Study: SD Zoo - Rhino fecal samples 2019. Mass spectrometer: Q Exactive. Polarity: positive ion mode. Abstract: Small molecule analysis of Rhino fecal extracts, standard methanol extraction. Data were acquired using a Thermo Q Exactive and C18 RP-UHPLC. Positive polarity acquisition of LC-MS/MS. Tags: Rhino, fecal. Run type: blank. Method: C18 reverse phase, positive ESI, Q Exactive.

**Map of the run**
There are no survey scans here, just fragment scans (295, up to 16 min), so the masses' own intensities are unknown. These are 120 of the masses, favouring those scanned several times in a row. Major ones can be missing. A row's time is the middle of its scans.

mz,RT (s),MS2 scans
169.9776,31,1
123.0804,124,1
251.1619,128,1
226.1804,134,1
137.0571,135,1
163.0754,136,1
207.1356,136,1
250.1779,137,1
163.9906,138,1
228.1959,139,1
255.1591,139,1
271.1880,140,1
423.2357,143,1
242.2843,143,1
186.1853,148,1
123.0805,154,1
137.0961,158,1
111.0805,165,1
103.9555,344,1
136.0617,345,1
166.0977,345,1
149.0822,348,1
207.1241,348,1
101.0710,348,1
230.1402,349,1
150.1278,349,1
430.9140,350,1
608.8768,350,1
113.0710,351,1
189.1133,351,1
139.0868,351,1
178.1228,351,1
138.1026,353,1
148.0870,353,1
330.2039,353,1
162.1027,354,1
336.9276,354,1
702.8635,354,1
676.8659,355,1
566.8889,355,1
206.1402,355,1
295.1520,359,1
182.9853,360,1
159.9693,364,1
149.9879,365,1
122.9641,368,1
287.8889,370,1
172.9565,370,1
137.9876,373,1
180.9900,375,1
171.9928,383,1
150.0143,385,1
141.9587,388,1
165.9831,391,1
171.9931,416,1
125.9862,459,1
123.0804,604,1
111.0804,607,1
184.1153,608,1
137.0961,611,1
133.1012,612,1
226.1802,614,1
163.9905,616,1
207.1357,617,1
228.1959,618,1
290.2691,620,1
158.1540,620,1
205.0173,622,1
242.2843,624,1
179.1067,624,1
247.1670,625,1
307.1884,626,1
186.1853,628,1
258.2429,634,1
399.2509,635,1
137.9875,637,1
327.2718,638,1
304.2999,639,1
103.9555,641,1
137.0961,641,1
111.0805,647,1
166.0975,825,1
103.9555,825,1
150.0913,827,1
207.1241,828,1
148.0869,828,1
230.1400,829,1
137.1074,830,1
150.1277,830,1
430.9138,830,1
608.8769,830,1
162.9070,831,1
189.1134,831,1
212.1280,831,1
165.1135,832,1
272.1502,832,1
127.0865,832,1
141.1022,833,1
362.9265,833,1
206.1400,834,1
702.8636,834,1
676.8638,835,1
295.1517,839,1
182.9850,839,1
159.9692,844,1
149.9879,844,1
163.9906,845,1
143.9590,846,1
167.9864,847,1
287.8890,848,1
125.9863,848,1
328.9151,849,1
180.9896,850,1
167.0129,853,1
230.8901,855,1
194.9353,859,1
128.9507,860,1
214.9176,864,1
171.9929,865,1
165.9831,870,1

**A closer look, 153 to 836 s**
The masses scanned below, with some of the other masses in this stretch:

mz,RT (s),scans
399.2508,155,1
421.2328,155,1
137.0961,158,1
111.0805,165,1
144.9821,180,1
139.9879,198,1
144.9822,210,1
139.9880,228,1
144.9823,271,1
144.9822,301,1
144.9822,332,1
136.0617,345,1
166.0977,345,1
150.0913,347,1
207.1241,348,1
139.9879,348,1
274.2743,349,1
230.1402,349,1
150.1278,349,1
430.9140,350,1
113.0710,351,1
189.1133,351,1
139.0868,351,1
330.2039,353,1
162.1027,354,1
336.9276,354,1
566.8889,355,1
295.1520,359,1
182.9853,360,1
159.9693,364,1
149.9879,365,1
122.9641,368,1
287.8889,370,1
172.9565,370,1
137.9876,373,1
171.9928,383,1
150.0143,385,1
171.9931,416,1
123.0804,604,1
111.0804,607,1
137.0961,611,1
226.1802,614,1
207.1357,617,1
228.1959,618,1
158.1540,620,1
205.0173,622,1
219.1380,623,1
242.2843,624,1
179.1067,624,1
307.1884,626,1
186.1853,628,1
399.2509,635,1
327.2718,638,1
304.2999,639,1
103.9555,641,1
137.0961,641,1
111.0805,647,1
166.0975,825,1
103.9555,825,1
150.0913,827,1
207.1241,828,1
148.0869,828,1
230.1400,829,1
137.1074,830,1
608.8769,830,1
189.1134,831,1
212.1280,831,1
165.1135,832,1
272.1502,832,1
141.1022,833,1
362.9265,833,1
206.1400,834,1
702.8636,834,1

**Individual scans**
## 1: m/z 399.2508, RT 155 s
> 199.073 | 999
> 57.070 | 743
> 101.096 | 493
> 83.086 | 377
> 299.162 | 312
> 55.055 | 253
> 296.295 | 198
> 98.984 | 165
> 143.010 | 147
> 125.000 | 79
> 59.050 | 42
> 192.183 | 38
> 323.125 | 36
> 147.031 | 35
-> Tri(butoxyethyl)phosphate, CCCCOCCOP(=O)(OCCOCCCC)OCCOCCCC or a close isomer (C18H39O7P, [M+H]+). Confidence 0.96.
Peak assignments: 55.055: C4H7+; 57.070: C4H9+; 59.050: C3H7O+; 83.086: C6H11+; 98.984: H4O4P+; 101.096: C6H13O+; 125.000: C2H6O4P+; 143.010: C2H8O5P+; 199.073: C6H16O5P+; 299.162: C12H28O6P+
Candidates for C18H39O7P [M+H]+, with the chance of each: Tri(butoxyethyl)phosphate, CCCCOCCOP(=O)(OCCOCCCC)OCCOCCCC, p=0.48; something else, p=0.52

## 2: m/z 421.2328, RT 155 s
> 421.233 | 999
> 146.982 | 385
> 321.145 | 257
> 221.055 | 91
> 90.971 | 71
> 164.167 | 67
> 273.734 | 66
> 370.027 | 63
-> Appears at about the same time as scan 1, and together they fit one molecule, C18H39O7P, as [M+H]+ there and [M+Na]+ here. [M+Na]+ of C18H39O7P, probably Tri(butoxyethyl)phosphate, CCCCOCCOP(=O)(OCCOCCCC)OCCOCCCC. Confidence 0.87. Class: Organic phosphoric acids and derivatives.
Peak assignments: 146.982: C2H5NaO4P+; 221.055: C6H15NaO5P+; 321.145: C12H27NaO6P+; 421.233: C18H39NaO7P+ (precursor)
Candidates for C18H39O7P [M+Na]+, with the chance of each: Tri(butoxyethyl)phosphate, CCCCOCCOP(=O)(OCCOCCCC)OCCOCCCC, p=0.87; tris[2-(2-methylpropoxy)ethyl] phosphate, CC(C)COCCOP(=O)(OCCOCC(C)C)OCCOCC(C)C, p=0.04; something else, p=0.09

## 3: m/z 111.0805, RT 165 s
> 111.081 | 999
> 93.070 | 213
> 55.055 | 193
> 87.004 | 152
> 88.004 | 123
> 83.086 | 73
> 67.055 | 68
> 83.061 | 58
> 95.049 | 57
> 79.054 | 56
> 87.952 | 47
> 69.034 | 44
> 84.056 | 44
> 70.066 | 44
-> Mass differences fit H2O to 93.070, CO to 83.086, CH4O to 79.054, C3H6 to 69.034.

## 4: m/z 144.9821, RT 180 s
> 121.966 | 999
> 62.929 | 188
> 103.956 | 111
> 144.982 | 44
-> Likely inorganic or metal-containing ion. Confidence 0.80.

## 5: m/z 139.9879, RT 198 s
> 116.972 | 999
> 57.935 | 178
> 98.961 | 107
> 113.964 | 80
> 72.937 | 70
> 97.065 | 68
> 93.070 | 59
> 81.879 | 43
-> Likely inorganic or metal-containing ion. Confidence 0.80.

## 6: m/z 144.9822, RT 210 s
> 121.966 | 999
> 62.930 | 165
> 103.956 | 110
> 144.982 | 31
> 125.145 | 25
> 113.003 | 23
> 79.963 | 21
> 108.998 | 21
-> Likely inorganic or metal-containing ion. Confidence 0.80.

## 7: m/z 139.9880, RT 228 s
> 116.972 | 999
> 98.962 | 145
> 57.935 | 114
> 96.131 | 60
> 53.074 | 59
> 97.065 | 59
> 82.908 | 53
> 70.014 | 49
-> Likely inorganic or metal-containing ion. Confidence 0.80.

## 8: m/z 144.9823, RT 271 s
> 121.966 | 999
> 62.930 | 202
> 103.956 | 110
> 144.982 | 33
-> Likely inorganic or metal-containing ion. Confidence 0.80.

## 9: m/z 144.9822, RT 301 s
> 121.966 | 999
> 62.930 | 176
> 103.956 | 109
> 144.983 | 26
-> Likely inorganic or metal-containing ion. Confidence 0.80.

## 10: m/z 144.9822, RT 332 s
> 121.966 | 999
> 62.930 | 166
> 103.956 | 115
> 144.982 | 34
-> Likely inorganic or metal-containing ion. Confidence 0.80.

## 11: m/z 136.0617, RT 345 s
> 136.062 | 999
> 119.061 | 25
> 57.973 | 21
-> Composition C5H6N5+; not identified further. A better scan would help confirm this.

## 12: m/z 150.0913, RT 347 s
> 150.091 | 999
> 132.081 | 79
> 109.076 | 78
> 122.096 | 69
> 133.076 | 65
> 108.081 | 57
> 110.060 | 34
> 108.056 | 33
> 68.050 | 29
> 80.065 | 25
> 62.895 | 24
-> Likely formula C9H11NO ([M+H]+, ion C9H12NO+). Confidence 0.70.
Peak assignments: 68.050: C4H6N+; 108.081: C7H10N+; 110.060: C6H8NO+; 122.096: C8H12N+; 132.081: C9H10N+; 150.091: C9H12NO+ (precursor)
Candidates for C9H11NO [M+H]+, with the chance of each: 4`-Methylacetanilide, CC(=O)Nc1ccc(C)cc1, p=0.17; 2,3,6,7-Tetrahydrocyclopent[b]azepin-8(1H)-one, O=C1CCC2=C1NCCC=C2, p=0.04; something else, p=0.79

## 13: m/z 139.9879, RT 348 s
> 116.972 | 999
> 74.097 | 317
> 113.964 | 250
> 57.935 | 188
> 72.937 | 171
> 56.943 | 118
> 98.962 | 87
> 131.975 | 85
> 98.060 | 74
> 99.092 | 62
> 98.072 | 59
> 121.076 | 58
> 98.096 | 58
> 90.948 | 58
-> Likely inorganic or metal-containing ion. Confidence 0.80.

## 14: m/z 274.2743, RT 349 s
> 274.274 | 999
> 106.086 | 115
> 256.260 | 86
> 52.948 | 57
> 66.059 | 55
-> Composition C16H36NO2+; not identified further.

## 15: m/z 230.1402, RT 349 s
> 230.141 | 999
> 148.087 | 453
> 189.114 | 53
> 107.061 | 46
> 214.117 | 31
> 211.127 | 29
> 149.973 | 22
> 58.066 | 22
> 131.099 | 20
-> Likely formula C12H15N5 ([M+H]+, ion C12H16N5+). Confidence 0.88.
Peak assignments: 58.066: C3H8N+; 107.061: C6H7N2+; 148.087: C8H10N3+; 189.114: C10H13N4+; 230.141: C12H16N5+ (precursor)
Candidates for C12H15N5 [M+H]+, with the chance of each: Cc1cc(Nc2nc(C)cc(C)n2)nc(C)n1 (in silico), p=0.06; Cc1cc(C)nc(Nc2nc(C)cc(C)n2)n1, p=0.05; Cc1cc(Nc2cc(C)nc(C)n2)nc(C)n1, p=0.04; something else, p=0.85

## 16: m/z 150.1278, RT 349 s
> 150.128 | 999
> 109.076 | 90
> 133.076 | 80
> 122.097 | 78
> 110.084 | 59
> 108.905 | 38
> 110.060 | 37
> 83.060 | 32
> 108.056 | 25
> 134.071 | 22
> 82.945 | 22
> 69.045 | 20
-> Composition C10H16N+; not identified further.

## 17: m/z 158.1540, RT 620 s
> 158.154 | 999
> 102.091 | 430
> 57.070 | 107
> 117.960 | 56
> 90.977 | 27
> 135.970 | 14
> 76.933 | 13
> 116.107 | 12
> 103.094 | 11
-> Likely formula C9H19NO ([M+H]+, ion C9H20NO+). Confidence 0.97.
Peak assignments: 57.070: C4H9+; 102.091: C5H12NO+; 158.154: C9H20NO+ (precursor)

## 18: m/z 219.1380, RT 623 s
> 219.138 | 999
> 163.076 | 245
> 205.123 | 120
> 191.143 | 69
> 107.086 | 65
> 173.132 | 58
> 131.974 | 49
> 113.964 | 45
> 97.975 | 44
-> Composition C14H19O2+; not identified further. Confidence 1.00.
Peak assignments: 107.086: C8H11+; 163.076: C10H11O2+; 173.132: C13H17+; 191.143: C13H19O+; 205.123: C13H17O2+; 219.138: C14H19O2+ (precursor)

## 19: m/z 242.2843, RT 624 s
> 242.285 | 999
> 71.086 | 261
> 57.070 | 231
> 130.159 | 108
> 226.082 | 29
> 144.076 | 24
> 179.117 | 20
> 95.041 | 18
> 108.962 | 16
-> Composition C16H36N+; not identified further. Confidence 1.00.
Peak assignments: 57.070: C4H9+; 71.086: C5H11+; 130.159: C8H20N+; 242.285: C16H36N+ (precursor)

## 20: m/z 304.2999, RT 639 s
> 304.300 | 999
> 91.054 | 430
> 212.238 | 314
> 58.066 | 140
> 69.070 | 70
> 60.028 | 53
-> Composition C21H38N+; not identified further. Confidence 1.00.
Peak assignments: 58.066: C3H8N+; 69.070: C5H9+; 91.054: C7H7+; 212.238: C14H30N+; 304.300: C21H38N+ (precursor)

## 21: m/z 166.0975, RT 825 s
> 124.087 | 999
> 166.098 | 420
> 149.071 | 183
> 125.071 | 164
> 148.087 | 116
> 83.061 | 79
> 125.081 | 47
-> Composition C8H12N3O+; not identified further. Confidence 0.99.
Peak assignments: 83.061: C4H7N2+; 124.087: C6H10N3+; 125.071: C6H9N2O+; 148.087: C8H10N3+; 149.071: C8H9N2O+; 166.098: C8H12N3O+ (precursor)

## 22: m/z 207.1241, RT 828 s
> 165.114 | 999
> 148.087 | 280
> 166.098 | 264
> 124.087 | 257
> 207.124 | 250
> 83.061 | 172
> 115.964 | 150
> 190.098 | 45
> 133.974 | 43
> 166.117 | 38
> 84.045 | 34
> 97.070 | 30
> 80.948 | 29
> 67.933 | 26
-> Composition C10H15N4O+; not identified further. Confidence 0.95.
Peak assignments: 83.061: C4H7N2+; 124.087: C6H10N3+; 148.087: C8H10N3+; 165.114: C8H13N4+; 166.098: C8H12N3O+; 190.098: C10H12N3O+; 207.124: C10H15N4O+ (precursor)

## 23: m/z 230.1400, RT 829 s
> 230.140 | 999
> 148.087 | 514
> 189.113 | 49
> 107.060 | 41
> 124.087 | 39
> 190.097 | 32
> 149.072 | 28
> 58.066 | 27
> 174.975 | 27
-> Tentative composition C12H16N5+. Confidence 0.66.
Peak assignments: 58.066: C3H8N+; 107.060: C6H7N2+; 124.087: C6H10N3+; 148.087: C8H10N3+; 189.113: C10H13N4+; 230.140: C12H16N5+ (precursor)

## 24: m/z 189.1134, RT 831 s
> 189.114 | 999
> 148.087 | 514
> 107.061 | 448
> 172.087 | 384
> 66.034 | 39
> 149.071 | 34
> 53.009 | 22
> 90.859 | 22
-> Composition C10H13N4+; not identified further. Confidence 0.99.
Peak assignments: 66.034: C4H4N+; 107.061: C6H7N2+; 148.087: C8H10N3+; 172.087: C10H10N3+; 189.114: C10H13N4+ (precursor)

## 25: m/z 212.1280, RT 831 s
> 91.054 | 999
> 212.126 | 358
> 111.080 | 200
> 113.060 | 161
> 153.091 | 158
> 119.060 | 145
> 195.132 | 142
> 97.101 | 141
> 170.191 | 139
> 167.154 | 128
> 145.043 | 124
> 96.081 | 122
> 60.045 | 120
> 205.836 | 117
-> Composition C11H18NO3+; not identified further. Confidence 0.92.
Peak assignments: 60.045: C2H6NO+; 91.054: C7H7+; 96.081: C6H10N+; 97.101: C7H13+; 111.080: C7H11O+; 113.060: C6H9O2+; 153.091: C9H13O2+; 212.126: C11H18NO3+ (precursor)

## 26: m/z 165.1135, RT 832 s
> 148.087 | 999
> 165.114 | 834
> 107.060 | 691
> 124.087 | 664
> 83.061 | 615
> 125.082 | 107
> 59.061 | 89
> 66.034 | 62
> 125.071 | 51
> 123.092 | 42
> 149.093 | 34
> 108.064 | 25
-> Composition C8H13N4+; not identified further. Confidence 1.00.
Peak assignments: 59.061: C2H7N2+; 66.034: C4H4N+; 83.061: C4H7N2+; 107.060: C6H7N2+; 123.092: C7H11N2+; 124.087: C6H10N3+; 125.082: C5H9N4+; 148.087: C8H10N3+; 165.114: C8H13N4+ (precursor)

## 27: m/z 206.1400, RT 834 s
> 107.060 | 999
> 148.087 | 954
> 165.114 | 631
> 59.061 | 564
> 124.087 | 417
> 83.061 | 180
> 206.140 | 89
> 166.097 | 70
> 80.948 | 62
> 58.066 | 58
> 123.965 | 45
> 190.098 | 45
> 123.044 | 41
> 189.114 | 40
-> Composition C10H16N5+; not identified further. Confidence 0.90.
Peak assignments: 58.066: C3H8N+; 59.061: C2H7N2+; 83.061: C4H7N2+; 107.060: C6H7N2+; 124.087: C6H10N3+; 148.087: C8H10N3+; 165.114: C8H13N4+; 189.114: C10H13N4+; 206.140: C10H16N5+ (precursor)

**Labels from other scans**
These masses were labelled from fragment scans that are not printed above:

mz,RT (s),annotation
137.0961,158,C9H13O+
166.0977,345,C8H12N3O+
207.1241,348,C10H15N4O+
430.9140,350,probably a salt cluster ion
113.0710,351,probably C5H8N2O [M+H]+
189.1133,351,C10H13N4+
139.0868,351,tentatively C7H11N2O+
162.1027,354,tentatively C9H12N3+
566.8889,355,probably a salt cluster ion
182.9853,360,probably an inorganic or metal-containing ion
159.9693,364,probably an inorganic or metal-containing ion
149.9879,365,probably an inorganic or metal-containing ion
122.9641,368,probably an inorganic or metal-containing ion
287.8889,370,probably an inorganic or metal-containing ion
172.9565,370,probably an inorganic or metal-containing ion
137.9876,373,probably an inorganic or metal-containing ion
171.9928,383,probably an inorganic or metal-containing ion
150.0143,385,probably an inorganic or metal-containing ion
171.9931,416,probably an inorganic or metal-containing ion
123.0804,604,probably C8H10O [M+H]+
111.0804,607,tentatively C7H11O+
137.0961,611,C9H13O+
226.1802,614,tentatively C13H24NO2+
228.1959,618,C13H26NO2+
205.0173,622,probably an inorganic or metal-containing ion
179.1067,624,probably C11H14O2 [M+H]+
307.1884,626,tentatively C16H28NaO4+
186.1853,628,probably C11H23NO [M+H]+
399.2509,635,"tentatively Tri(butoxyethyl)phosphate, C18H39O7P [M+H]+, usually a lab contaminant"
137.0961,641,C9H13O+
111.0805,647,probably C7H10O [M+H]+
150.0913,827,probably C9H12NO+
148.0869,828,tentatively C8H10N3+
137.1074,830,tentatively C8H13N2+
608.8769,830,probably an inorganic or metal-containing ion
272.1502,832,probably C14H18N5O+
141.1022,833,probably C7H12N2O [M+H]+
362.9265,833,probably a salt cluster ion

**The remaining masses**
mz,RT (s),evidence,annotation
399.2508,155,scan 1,"Tri(butoxyethyl)phosphate or an isomer, C18H39O7P [M+H]+, usually a lab contaminant"
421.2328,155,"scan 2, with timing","probably [M+Na]+ of the molecule that gives 399.2508 (Tri(butoxyethyl)phosphate or an isomer), usually a lab contaminant"
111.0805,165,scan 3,unlabelled
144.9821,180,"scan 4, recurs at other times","probably an inorganic or metal-containing ion (perhaps background, or a peak's tail)"
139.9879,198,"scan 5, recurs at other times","probably an inorganic or metal-containing ion (perhaps background, or a peak's tail)"
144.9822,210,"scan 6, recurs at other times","probably an inorganic or metal-containing ion (perhaps background, or a peak's tail)"
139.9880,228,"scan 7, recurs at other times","probably an inorganic or metal-containing ion (perhaps background, or a peak's tail)"
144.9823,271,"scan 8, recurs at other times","probably an inorganic or metal-containing ion (perhaps background, or a peak's tail)"
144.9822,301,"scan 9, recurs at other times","probably an inorganic or metal-containing ion (perhaps background, or a peak's tail)"
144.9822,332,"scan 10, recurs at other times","probably an inorganic or metal-containing ion (perhaps background, or a peak's tail)"
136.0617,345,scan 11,probably C5H6N5+
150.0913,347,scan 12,probably C9H11NO [M+H]+
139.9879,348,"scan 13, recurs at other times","probably an inorganic or metal-containing ion (perhaps background, or a peak's tail)"
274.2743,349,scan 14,probably C16H36NO2+
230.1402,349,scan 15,probably C12H15N5 [M+H]+
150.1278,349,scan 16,probably C10H16N+
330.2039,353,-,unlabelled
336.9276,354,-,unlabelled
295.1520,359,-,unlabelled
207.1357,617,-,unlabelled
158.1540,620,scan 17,probably C9H19NO [M+H]+
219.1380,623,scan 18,C14H19O2+
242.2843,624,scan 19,C16H36N+
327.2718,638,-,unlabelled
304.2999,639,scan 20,C21H38N+
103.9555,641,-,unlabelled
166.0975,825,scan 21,C8H12N3O+
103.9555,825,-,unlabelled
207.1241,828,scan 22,C10H15N4O+
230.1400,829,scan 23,tentatively C12H16N5+
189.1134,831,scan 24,C10H13N4+
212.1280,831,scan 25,C11H18NO3+
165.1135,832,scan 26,C8H13N4+
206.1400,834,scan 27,C10H16N5+
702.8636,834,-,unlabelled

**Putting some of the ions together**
- At 155 s, 2 masses probably come from one molecule, Tri(butoxyethyl)phosphate or an isomer (C18H39O7P), usually a lab contaminant: 399.2508 [M+H]+ and 421.2328 [M+Na]+.